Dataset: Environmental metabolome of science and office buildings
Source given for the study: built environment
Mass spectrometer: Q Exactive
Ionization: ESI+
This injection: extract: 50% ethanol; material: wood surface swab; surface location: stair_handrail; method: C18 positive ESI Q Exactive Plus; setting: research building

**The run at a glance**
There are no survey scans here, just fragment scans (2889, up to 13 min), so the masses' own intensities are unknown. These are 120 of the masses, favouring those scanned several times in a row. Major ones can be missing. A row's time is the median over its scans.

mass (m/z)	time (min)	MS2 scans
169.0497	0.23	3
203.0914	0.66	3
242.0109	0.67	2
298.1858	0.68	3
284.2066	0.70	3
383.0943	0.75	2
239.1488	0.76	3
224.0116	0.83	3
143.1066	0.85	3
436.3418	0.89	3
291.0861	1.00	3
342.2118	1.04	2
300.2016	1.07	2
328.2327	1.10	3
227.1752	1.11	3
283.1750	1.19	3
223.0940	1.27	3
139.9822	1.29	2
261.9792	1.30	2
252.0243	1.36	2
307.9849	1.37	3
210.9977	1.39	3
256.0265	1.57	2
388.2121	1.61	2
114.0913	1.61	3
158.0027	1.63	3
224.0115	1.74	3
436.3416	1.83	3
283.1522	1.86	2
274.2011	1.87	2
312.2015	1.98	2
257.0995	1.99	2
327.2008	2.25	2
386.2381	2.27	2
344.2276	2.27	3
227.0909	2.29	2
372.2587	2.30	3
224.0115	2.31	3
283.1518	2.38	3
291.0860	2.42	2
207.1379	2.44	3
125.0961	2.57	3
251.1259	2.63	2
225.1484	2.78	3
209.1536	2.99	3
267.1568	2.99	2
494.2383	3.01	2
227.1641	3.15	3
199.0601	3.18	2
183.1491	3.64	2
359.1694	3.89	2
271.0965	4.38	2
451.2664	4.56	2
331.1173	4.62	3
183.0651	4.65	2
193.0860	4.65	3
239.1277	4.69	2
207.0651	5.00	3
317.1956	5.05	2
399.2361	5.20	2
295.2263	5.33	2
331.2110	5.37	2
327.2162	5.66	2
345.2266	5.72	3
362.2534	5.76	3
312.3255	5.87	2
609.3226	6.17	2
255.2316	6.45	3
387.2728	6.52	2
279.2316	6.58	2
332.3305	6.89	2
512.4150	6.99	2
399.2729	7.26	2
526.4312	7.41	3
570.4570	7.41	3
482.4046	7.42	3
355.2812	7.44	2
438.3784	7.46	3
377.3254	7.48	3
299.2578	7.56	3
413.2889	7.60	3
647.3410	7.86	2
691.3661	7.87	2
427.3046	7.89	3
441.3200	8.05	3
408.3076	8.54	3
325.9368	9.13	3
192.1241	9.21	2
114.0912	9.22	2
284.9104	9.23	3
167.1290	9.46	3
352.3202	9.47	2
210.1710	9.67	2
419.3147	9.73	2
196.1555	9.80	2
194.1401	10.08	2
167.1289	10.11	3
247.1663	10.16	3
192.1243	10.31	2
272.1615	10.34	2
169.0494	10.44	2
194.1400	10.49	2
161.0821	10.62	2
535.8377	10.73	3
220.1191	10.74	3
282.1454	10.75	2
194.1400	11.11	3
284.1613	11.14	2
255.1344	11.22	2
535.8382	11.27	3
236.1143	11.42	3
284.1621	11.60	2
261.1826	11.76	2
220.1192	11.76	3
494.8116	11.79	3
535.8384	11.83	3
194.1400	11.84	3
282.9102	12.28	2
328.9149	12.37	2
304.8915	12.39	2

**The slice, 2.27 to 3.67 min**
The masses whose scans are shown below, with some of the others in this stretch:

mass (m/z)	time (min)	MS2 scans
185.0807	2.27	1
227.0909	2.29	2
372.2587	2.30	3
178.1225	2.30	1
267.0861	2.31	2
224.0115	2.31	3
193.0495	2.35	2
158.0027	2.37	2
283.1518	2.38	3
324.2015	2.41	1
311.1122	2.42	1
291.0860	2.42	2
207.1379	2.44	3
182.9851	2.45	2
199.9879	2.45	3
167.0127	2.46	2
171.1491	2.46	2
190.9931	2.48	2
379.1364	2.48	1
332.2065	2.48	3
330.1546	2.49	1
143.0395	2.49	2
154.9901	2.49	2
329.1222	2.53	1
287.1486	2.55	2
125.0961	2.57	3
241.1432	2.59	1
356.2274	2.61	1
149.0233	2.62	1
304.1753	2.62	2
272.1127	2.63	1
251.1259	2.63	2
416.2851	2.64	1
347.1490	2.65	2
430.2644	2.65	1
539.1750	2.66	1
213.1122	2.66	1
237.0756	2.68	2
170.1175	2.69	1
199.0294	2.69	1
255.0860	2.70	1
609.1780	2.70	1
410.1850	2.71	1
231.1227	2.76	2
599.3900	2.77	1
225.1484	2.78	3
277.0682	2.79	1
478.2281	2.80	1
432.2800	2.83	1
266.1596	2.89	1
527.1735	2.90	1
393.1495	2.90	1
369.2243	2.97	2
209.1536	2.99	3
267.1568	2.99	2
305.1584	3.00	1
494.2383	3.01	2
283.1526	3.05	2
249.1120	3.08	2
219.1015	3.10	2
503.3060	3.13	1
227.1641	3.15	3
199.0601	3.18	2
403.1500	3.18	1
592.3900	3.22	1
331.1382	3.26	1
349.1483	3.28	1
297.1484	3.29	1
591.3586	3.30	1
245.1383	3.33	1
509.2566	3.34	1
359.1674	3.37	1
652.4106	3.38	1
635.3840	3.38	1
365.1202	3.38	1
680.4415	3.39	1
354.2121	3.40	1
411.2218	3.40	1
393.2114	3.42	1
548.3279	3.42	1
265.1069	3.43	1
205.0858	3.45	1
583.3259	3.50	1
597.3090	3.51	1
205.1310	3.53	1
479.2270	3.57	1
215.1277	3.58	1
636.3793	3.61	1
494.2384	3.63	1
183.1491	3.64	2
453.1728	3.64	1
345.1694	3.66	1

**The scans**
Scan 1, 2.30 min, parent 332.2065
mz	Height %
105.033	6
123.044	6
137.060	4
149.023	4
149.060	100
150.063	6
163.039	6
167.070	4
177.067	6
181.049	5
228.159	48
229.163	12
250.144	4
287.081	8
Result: Ion formula probably C16H30NO6+. This scan alone may not settle the call.
Annotated peaks: m/z 105.033 C7H5O+; m/z 123.044 C7H7O2+; m/z 137.060 C8H9O2+; m/z 149.060 C9H9O2+; m/z 163.039 C9H7O3+; m/z 167.070 C9H11O3+; m/z 181.049 C9H9O4+; m/z 228.159 C12H22NO3+

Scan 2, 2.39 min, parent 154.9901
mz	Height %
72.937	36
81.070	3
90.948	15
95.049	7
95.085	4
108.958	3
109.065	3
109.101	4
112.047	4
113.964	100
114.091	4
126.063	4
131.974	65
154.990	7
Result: Reads as inorganic or metal-containing ion.

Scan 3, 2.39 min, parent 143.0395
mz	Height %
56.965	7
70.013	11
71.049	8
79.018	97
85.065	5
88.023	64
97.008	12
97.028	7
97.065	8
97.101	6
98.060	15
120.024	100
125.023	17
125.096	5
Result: Small ions: 98.060 C5H8NO+, 97.065 C6H9O+, 71.049 C4H7O+. No formula scored well. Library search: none.

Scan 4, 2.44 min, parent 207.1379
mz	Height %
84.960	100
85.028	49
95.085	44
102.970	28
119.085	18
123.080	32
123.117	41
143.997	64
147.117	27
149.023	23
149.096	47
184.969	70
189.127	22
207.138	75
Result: Ion formula C13H19O2+; adduct and structure open.
Annotated peaks: m/z 85.028 C4H5O2+; m/z 95.085 C7H11+; m/z 119.085 C9H11+ (loss of C4H8O2); m/z 123.080 C8H11O+ (loss of C5H8O); m/z 123.117 C9H15+ (loss of C4H4O2); m/z 147.117 C11H15+ (loss of C2H4O2); m/z 149.096 C10H13O+ (loss of C3H6O); m/z 189.127 C13H17O+ (loss of H2O); m/z 207.138 C13H19O2+ precursor

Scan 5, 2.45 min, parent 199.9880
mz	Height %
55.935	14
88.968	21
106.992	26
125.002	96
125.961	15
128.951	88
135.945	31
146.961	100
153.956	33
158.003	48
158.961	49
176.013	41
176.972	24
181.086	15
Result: Reads as iron adduct ion (FeC5H8N2O3+).

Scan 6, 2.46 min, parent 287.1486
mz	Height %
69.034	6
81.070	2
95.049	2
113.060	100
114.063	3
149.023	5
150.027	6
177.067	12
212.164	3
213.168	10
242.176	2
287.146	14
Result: Tentatively C=C(C)C(=O)OCCOCCOCCOC(=O)C(=C)C or a related isomer (C14H22O6, [M+H]+).
Annotated peaks: m/z 69.034 C4H5O+; m/z 113.060 C6H9O2+; m/z 149.023 C8H5O3+; m/z 287.146 C14H23O6+ precursor
Ranked candidates for C14H22O6 [M+H]+: C=C(C)C(=O)OCCOCCOCCOC(=O)C(=C)C, p=41%; other, p=59%

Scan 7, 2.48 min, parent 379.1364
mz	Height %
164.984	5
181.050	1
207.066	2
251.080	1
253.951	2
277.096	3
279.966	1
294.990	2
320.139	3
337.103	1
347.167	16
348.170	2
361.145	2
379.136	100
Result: Ion formula probably C17H24NaO8+. Another ion of the same compound would help confirm this.

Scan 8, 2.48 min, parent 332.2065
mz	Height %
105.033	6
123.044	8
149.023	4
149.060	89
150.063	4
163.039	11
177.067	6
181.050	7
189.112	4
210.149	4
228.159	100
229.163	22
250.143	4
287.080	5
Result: Ion formula probably C16H30NO6+. This scan alone may not settle the call.
Annotated peaks: m/z 105.033 C7H5O+; m/z 123.044 C7H7O2+; m/z 149.023 C8H5O3+; m/z 149.060 C9H9O2+; m/z 163.039 C9H7O3+; m/z 181.050 C9H9O4+; m/z 228.159 C12H22NO3+; m/z 250.143 C14H20NO3+

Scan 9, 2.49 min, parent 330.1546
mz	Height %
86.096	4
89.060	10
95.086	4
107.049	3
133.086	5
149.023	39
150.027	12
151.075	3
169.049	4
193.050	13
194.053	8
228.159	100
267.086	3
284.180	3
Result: Ion formula probably C15H24NO7+.
Annotated peaks: m/z 89.060 C4H9O2+; m/z 133.086 C6H13O3+; m/z 149.023 C8H5O3+; m/z 228.159 C12H22NO3+

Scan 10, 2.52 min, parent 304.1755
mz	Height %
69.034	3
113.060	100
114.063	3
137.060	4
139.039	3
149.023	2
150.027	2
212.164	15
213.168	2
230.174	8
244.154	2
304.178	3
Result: [M+NH4]+ of C14H22O6; best candidate, uncertain: C=C(C)C(=O)OCCOCCOCCOC(=O)C(=C)C.
Annotated peaks: m/z 113.060 C6H9O2+; m/z 137.060 C8H9O2+; m/z 212.164 C12H22NO2+ (loss of C2H4O4); m/z 230.174 C12H24NO3+ (loss of C2H2O3); m/z 304.178 C14H26NO6+ precursor
Ranked candidates for C14H22O6 [M+NH4]+: C=C(C)C(=O)OCCOCCOCCOC(=O)C(=C)C, p=64%; 9,10-dihydro-(6R,11R,12R,14R)-colletodiol, CC1CC(O)C(O)CCC(=O)OC(C)CC=CC(=O)O1, p=3%; 8-[2-(2-methylprop-2-enoyloxy)ethoxy]-8-oxooctanoic acid, C=C(C)C(=O)OCCOC(=O)CCCCCCC(=O)O, p=3%; other, p=30%

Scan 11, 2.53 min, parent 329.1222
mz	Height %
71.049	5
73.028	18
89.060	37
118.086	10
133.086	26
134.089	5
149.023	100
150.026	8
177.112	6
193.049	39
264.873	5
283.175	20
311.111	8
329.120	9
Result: Ion formula probably C15H21O8+.
Annotated peaks: m/z 71.049 C4H7O+; m/z 73.028 C3H5O2+; m/z 89.060 C4H9O2+; m/z 133.086 C6H13O3+; m/z 149.023 C8H5O3+; m/z 177.112 C8H17O4+; m/z 193.049 C10H9O4+; m/z 329.120 C15H21O8+ precursor

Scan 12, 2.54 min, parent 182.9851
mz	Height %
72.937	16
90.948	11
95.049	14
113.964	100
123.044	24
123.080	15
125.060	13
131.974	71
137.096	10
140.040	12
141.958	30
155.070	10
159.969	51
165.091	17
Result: Reads as iron adduct ion (FeC5H7N2O2+). This scan alone may not settle the call.

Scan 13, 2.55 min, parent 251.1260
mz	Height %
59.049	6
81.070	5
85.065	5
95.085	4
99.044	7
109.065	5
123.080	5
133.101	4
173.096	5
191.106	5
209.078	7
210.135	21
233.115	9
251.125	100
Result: Ion formula probably C12H20NaO4+. Another ion of the same compound would help confirm this.
Annotated peaks: m/z 59.049 C3H7O+; m/z 81.070 C6H9+; m/z 85.065 C5H9O+; m/z 95.085 C7H11+; m/z 99.044 C5H7O2+; m/z 109.065 C7H9O+; m/z 123.080 C8H11O+; m/z 133.101 C10H13+; m/z 173.096 C12H13O+; m/z 191.106 C12H15O2+; m/z 209.078 C9H14NaO4+ (loss of C3H6); m/z 233.115 C12H18NaO3+ (loss of H2O); m/z 251.125 C12H20NaO4+ precursor

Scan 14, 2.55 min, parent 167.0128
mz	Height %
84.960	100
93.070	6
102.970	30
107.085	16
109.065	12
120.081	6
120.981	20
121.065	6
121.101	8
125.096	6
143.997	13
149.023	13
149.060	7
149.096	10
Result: Reads as inorganic or metal-containing ion. This scan alone may not settle the call.

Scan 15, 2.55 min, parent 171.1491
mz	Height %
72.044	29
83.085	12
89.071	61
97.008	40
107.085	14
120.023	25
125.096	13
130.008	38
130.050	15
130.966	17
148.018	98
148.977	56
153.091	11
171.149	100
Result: Ion formula probably C9H19N2O+. This scan alone may not settle the call. Much of the strong signal is not assigned to this ion.

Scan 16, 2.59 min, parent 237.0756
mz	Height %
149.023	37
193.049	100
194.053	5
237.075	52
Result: Ion formula C12H13O5+; adduct and structure open.
Annotated peaks: m/z 149.023 C8H5O3+ (loss of C4H8O2); m/z 193.049 C10H9O4+ (loss of C2H4O); m/z 237.075 C12H13O5+ precursor

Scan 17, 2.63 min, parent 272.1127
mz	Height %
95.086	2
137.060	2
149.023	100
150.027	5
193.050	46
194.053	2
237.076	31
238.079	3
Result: Ion formula C12H18NO6+; adduct and structure open. Likely class: Benzene and substituted derivatives.
Annotated peaks: m/z 149.023 C8H5O3+; m/z 193.050 C10H9O4+; m/z 237.076 C12H13O5+ (loss of H2O + NH3)

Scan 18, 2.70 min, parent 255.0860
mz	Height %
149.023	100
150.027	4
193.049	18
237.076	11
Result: Ion C12H15O6+, likely [M+H]+ of C12H14O6; structure open. Likely class: Benzene and substituted derivatives.
Annotated peaks: m/z 149.023 C8H5O3+; m/z 193.049 C10H9O4+ (loss of C2H6O2); m/z 237.076 C12H13O5+ (loss of H2O)
Ranked candidates for C12H14O6 [M+H]+: Bis(2-Hydroxyethyl) terephthalate, O=C(OCCO)c1ccc(C(=O)OCCO)cc1, p=36%; other, p=64%

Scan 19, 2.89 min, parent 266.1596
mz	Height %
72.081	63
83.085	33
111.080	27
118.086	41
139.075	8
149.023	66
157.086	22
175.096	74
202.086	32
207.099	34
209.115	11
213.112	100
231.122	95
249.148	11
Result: Ion formula C11H24NO6+; adduct and structure open. Likely class: Hydroxy acids and derivatives.
Annotated peaks: m/z 83.085 C6H11+; m/z 111.080 C7H11O+; m/z 139.075 C8H11O2+; m/z 157.086 C8H13O3+; m/z 175.096 C8H15O4+ (loss of C3H9NO2); m/z 213.112 C11H17O4+ (loss of 2 H2O + NH3); m/z 231.122 C11H19O5+ (loss of H2O + NH3)

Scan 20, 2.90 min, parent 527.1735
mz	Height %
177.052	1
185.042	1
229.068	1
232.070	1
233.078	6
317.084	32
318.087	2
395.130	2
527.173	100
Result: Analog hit: 3-[4-(beta-D-Glucopyranosyloxy)-3,5-dimethoxyphenyl]-2-propen-1-yl beta-D-glucopyranoside | COc1cc(C=CCOC2OC(CO)C(O)C(O)C2O)cc(OC)c1OC1OC(CO)C(O)C(O)C1O | [M+Na]+ | delta -30.0106 | -CH2O. (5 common, 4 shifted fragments) That gives C22H32O13 ([M+Na]+). The scaffold is a hypothesis.
Annotated peaks: m/z 185.042 C6H10NaO5+; m/z 229.068 C8H14NaO6+; m/z 233.078 C11H14NaO4+; m/z 317.084 C11H18NaO9+; m/z 395.130 C17H24NaO9+; m/z 527.173 C22H32NaO13+ precursor

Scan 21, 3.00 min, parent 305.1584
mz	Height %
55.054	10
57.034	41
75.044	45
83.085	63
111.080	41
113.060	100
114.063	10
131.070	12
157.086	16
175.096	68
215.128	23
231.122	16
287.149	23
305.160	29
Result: Ion formula probably C14H25O7+.
Annotated peaks: m/z 55.054 C4H7+; m/z 57.034 C3H5O+; m/z 75.044 C3H7O2+; m/z 83.085 C6H11+; m/z 111.080 C7H11O+; m/z 113.060 C6H9O2+; m/z 131.070 C6H11O3+; m/z 157.086 C8H13O3+; m/z 175.096 C8H15O4+; m/z 215.128 C11H19O4+ (loss of C3H6O3); m/z 231.122 C11H19O5+ (loss of C3H6O2); m/z 287.149 C14H23O6+ (loss of H2O); m/z 305.160 C14H25O7+ precursor

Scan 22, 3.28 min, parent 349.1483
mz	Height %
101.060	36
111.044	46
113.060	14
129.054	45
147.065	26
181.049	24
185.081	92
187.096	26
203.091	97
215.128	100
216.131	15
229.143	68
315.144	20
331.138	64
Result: Precursor ion composition C15H25O9+; no structure assigned.
Annotated peaks: m/z 101.060 C5H9O2+; m/z 111.044 C6H7O2+; m/z 113.060 C6H9O2+; m/z 129.054 C6H9O3+; m/z 147.065 C6H11O4+; m/z 181.049 C9H9O4+; m/z 185.081 C9H13O4+; m/z 187.096 C9H15O4+; m/z 203.091 C9H15O5+; m/z 215.128 C11H19O4+; m/z 229.143 C12H21O4+; m/z 331.138 C15H23O8+ (loss of H2O)

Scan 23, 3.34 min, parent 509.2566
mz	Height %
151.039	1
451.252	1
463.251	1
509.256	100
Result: Ion C21H42NaO12+, likely [M+Na]+ of C21H42O12; structure open. Likely class: Carboxylic acids and derivatives. Another ion of the same compound would help confirm this.
Annotated peaks: m/z 151.039 C8H7O3+; m/z 451.252 C19H40NaO10+ (loss of C2H2O2); m/z 463.251 C20H40NaO10+ (loss of CH2O2); m/z 509.256 C21H42NaO12+ precursor

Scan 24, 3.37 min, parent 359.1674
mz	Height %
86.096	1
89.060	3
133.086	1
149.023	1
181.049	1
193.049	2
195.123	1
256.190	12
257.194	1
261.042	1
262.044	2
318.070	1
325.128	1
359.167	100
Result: Small ions: 133.086 C6H13O3+, 89.060 C4H9O2+, 86.096 C5H12N+. No formula scored well. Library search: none.

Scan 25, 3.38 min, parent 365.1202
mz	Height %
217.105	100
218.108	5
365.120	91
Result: [M+Na]+ of C16H22O8; best candidate, uncertain: O=C(O)c1ccccc1C(=O)OCCOCCOCCOCCO. Likely class: Benzene and substituted derivatives.
Annotated peaks: m/z 217.105 C8H18NaO5+; m/z 365.120 C16H22NaO8+ precursor
Ranked candidates for C16H22O8 [M+Na]+: O=C(O)c1ccccc1C(=O)OCCOCCOCCOCCO, p=57%; other, p=43%

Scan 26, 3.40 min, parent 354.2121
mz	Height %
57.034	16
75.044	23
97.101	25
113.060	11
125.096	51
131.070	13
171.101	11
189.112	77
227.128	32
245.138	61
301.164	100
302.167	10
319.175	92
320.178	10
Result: Ion C15H32NO8+, likely [M+NH4]+ of C15H28O8; structure open. Likely class: Glycerolipids.
Annotated peaks: m/z 57.034 C3H5O+; m/z 75.044 C3H7O2+; m/z 97.101 C7H13+; m/z 113.060 C6H9O2+; m/z 125.096 C8H13O+; m/z 131.070 C6H11O3+; m/z 171.101 C9H15O3+; m/z 189.112 C9H17O4+; m/z 227.128 C12H19O4+; m/z 245.138 C12H21O5+; m/z 301.164 C15H25O6+ (loss of 2 H2O + NH3); m/z 319.175 C15H27O7+ (loss of H2O + NH3)
Ranked candidates for C15H28O8 [M+NH4]+: bis(2,3-dihydroxypropyl) nonanedioate, O=C(CCCCCCCC(=O)OCC(O)CO)OCC(O)CO, p=10%; O=C(O)CCCCCCCC(=O)OCC(O)COCC(O)CO (in silico), p=5%; other, p=85%

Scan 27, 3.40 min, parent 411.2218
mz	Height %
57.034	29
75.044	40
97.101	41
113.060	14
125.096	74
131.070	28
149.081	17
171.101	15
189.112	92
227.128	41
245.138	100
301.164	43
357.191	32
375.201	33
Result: Ion C18H35O10+, likely [M+H]+ of C18H34O10; structure open.
Annotated peaks: m/z 57.034 C3H5O+; m/z 75.044 C3H7O2+; m/z 97.101 C7H13+; m/z 113.060 C6H9O2+; m/z 125.096 C8H13O+; m/z 131.070 C6H11O3+; m/z 149.081 C6H13O4+; m/z 171.101 C9H15O3+; m/z 189.112 C9H17O4+; m/z 245.138 C12H21O5+; m/z 301.164 C15H25O6+; m/z 357.191 C18H29O7+ (loss of 3 H2O); m/z 375.201 C18H31O8+ (loss of 2 H2O)

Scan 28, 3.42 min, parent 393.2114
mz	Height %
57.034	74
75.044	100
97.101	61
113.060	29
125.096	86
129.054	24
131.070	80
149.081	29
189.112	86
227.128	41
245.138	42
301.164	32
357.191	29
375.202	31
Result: Comes out with scan 27, and the two masses fit one molecule, C18H34O10, as [M+H]+ there and [M+H-H2O]+ here. The ion is then C18H33O9+.
Annotated peaks: m/z 57.034 C3H5O+; m/z 75.044 C3H7O2+; m/z 97.101 C7H13+; m/z 113.060 C6H9O2+; m/z 125.096 C8H13O+; m/z 129.054 C6H9O3+; m/z 131.070 C6H11O3+; m/z 149.081 C6H13O4+; m/z 189.112 C9H17O4+; m/z 227.128 C12H19O4+; m/z 245.138 C12H21O5+; m/z 301.164 C15H25O6+ (loss of C3H8O3); m/z 357.191 C18H29O7+ (loss of 2 H2O); m/z 375.202 C18H31O8+ (loss of H2O)

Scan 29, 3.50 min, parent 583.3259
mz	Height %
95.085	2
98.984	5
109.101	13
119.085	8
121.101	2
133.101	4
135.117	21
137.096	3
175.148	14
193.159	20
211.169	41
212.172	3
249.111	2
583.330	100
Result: Candidate ion formulas, none certain: C34H47O8+, score 0.83. Assuming C34H47O8+: fragments: 249.111 C14H17O4+, 211.169 C13H23O2+, 193.159 C13H21O+, 175.148 C13H19+, 137.096 C9H13O+, 135.117 C10H15+, 133.101 C10H13+, 121.101 C9H13+, 119.085 C9H11+, 109.101 C8H13+, 95.085 C7H11+. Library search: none.

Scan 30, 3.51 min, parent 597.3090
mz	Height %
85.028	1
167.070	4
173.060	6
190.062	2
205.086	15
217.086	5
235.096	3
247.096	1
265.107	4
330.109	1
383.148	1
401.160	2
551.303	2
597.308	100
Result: Ion C25H50NaO14+, likely [M+Na]+ of C25H50O14; structure open. Likely class: Carboxylic acids and derivatives. Another ion of the same compound would help confirm this.
Annotated peaks: m/z 85.028 C4H5O2+; m/z 167.070 C9H11O3+; m/z 173.060 C11H9O2+; m/z 190.062 C11H10O3+•; m/z 205.086 C12H13O3+; m/z 217.086 C13H13O3+; m/z 235.096 C13H15O4+; m/z 247.096 C14H15O4+; m/z 265.107 C14H17O5+; m/z 551.303 C24H48NaO12+ (loss of CH2O2); m/z 597.308 C25H50NaO14+ precursor

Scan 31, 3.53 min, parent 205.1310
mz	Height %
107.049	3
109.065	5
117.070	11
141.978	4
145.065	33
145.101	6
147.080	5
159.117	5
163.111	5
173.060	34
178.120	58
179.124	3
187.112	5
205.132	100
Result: Ion C10H18N2NaO+, likely [M+Na]+ of C10H18N2O; structure open. Another ion of the same compound would help confirm this.
Annotated peaks: m/z 107.049 C7H7O+; m/z 109.065 C7H9O+ (loss of C3H9N2Na); m/z 117.070 C9H9+; m/z 178.120 C9H17NNaO+ (loss of HCN); m/z 205.132 C10H18N2NaO+ precursor

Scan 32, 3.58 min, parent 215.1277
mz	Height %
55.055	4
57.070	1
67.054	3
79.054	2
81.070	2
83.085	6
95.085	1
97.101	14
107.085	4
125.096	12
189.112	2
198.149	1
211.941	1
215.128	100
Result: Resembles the [M+H]+ spectrum of Azelaic acid (O=C(O)CCCCCCCC(=O)O, m/z 189.1121); the precursor differs by +C2H2. 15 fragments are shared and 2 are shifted. Ion C11H19O4+, neutral C11H18O4. Most simply C2H2 more (two carbons and a double bond), position undetermined. Treat the relationship as a lead only.
Annotated peaks: m/z 55.055 C4H7+; m/z 67.054 C5H7+; m/z 79.054 C6H7+; m/z 81.070 C6H9+; m/z 83.085 C6H11+; m/z 95.085 C7H11+; m/z 97.101 C7H13+; m/z 107.085 C8H11+; m/z 125.096 C8H13O+ (loss of C3H6O3); m/z 189.112 C9H17O4+ (loss of C2H2); m/z 215.128 C11H19O4+ precursor

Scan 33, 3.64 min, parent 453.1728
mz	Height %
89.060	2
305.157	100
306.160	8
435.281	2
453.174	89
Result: Ion C20H30NaO10+, likely [M+Na]+ of C20H30O10; structure open. Another ion of the same compound would help confirm this.
Annotated peaks: m/z 305.157 C12H26NaO7+; m/z 453.174 C20H30NaO10+ precursor

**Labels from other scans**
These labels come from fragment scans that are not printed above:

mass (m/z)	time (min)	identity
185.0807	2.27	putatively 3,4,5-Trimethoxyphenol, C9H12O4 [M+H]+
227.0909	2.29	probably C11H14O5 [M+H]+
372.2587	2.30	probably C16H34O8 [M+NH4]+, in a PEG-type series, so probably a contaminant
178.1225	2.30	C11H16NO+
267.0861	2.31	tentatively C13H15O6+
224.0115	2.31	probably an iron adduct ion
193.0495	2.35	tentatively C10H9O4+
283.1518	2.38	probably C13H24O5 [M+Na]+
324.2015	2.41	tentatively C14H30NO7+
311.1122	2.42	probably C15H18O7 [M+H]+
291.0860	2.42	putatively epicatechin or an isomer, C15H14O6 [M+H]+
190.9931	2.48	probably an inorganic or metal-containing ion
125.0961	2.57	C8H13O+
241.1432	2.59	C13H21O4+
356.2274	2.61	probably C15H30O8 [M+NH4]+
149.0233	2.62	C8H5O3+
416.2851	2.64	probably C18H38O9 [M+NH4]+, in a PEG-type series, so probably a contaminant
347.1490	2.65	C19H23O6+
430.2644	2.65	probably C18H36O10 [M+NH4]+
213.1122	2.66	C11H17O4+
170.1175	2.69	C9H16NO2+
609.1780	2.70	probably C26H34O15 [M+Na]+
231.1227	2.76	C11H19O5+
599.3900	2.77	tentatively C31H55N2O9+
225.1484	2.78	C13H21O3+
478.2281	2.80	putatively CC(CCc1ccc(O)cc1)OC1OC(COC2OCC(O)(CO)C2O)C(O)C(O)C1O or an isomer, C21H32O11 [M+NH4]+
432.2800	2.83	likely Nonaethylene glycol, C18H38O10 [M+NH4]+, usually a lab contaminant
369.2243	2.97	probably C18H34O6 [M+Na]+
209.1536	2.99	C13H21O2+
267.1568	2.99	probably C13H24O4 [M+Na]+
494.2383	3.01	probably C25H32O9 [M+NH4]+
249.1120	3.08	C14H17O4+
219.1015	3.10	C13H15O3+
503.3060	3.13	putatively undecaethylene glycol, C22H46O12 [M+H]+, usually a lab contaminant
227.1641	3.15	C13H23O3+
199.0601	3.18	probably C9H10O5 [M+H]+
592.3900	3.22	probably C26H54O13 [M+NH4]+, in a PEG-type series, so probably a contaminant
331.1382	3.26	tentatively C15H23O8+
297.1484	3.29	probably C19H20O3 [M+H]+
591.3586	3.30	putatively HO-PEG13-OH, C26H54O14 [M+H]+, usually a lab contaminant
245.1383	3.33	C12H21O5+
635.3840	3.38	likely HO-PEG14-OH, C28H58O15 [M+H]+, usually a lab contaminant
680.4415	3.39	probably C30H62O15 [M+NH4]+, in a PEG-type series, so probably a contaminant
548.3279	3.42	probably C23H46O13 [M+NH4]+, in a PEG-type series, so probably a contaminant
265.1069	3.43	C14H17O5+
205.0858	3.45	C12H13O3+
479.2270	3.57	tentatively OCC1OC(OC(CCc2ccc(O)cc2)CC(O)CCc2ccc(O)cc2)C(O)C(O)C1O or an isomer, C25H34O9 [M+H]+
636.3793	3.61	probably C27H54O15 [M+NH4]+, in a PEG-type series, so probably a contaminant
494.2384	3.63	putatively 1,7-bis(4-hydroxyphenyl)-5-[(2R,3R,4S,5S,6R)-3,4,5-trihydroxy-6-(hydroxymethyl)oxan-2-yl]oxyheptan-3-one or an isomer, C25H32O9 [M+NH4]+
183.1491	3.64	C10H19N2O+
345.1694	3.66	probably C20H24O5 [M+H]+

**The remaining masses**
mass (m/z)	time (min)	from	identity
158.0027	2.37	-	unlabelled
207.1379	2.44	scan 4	C13H19O2+
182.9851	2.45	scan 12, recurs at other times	probably an iron adduct ion (perhaps background, or a peak's tail)
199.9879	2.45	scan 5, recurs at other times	probably an iron adduct ion (perhaps background, or a peak's tail)
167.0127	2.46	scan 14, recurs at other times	probably an inorganic or metal-containing ion (perhaps background, or a peak's tail)
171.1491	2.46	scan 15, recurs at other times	tentatively C9H19N2O+ (the spectrum may be mixed) (perhaps background, or a peak's tail)
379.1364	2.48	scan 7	tentatively C17H24NaO8+
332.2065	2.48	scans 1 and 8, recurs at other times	tentatively C16H30NO6+ (perhaps background, or a peak's tail)
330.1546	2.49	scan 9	tentatively C15H24NO7+
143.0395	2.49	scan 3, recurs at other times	unlabelled (perhaps background, or a peak's tail)
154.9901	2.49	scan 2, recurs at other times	probably an inorganic or metal-containing ion (perhaps background, or a peak's tail)
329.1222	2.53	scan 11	tentatively C15H21O8+
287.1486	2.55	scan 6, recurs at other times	tentatively C=C(C)C(=O)OCCOCCOCCOC(=O)C(=C)C or an isomer, C14H22O6 [M+H]+, usually a lab contaminant (perhaps background, or a peak's tail)
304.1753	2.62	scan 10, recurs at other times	tentatively C=C(C)C(=O)OCCOCCOCCOC(=O)C(=C)C, C14H22O6 [M+NH4]+, usually a lab contaminant (perhaps background, or a peak's tail)
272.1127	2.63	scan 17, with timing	probably [M+NH4]+ of the molecule that gives 255.0860 (C12H14O6)
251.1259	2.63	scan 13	tentatively C12H20NaO4+
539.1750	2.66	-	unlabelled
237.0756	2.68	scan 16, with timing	probably [M+H-H2O]+ of the molecule that gives 255.0860 (C12H14O6)
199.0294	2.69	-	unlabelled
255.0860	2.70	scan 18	probably C12H14O6 [M+H]+
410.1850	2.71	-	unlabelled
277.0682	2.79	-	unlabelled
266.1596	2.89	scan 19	C11H24NO6+
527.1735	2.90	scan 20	probably C22H32O13 [M+Na]+
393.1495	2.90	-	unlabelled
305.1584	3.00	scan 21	tentatively C14H25O7+
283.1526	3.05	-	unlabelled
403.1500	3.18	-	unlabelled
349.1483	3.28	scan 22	C15H25O9+
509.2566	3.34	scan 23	probably C21H42O12 [M+Na]+
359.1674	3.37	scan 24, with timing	probably [M+Na]+ of the molecule that gives 354.2121 (C15H28O8)
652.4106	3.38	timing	probably [M+NH4]+ of the molecule that gives 635.3840 (likely HO-PEG14-OH), usually a lab contaminant
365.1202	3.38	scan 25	tentatively O=C(O)c1ccccc1C(=O)OCCOCCOCCOCCO, C16H22O8 [M+Na]+, usually a lab contaminant
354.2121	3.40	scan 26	probably C15H28O8 [M+NH4]+
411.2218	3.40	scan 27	probably C18H34O10 [M+H]+
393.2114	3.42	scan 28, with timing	probably [M+H-H2O]+ of the molecule that gives 411.2218 (C18H34O10)
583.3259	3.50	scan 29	unlabelled
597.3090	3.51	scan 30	probably C25H50O14 [M+Na]+
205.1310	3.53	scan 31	probably C10H18N2O [M+Na]+
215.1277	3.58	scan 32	probably C11H18O4 [M+H]+
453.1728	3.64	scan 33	probably C20H30O10 [M+Na]+

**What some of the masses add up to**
- At 2.70 min, 3 masses probably come from one molecule, C12H14O6: 255.0860 [M+H]+, 272.1127 [M+NH4]+ and 237.0756 [M+H-H2O]+.
- At 3.38 min, 2 masses probably come from one molecule, likely HO-PEG14-OH (C28H58O15), usually a lab contaminant: 635.3840 [M+H]+ and 652.4106 [M+NH4]+.
- At 3.40 min, 2 masses probably come from one molecule, C15H28O8: 354.2121 [M+NH4]+ and 359.1674 [M+Na]+.
- At 3.40 min, 2 masses probably come from one molecule, C18H34O10: 411.2218 [M+H]+ and 393.2114 [M+H-H2O]+.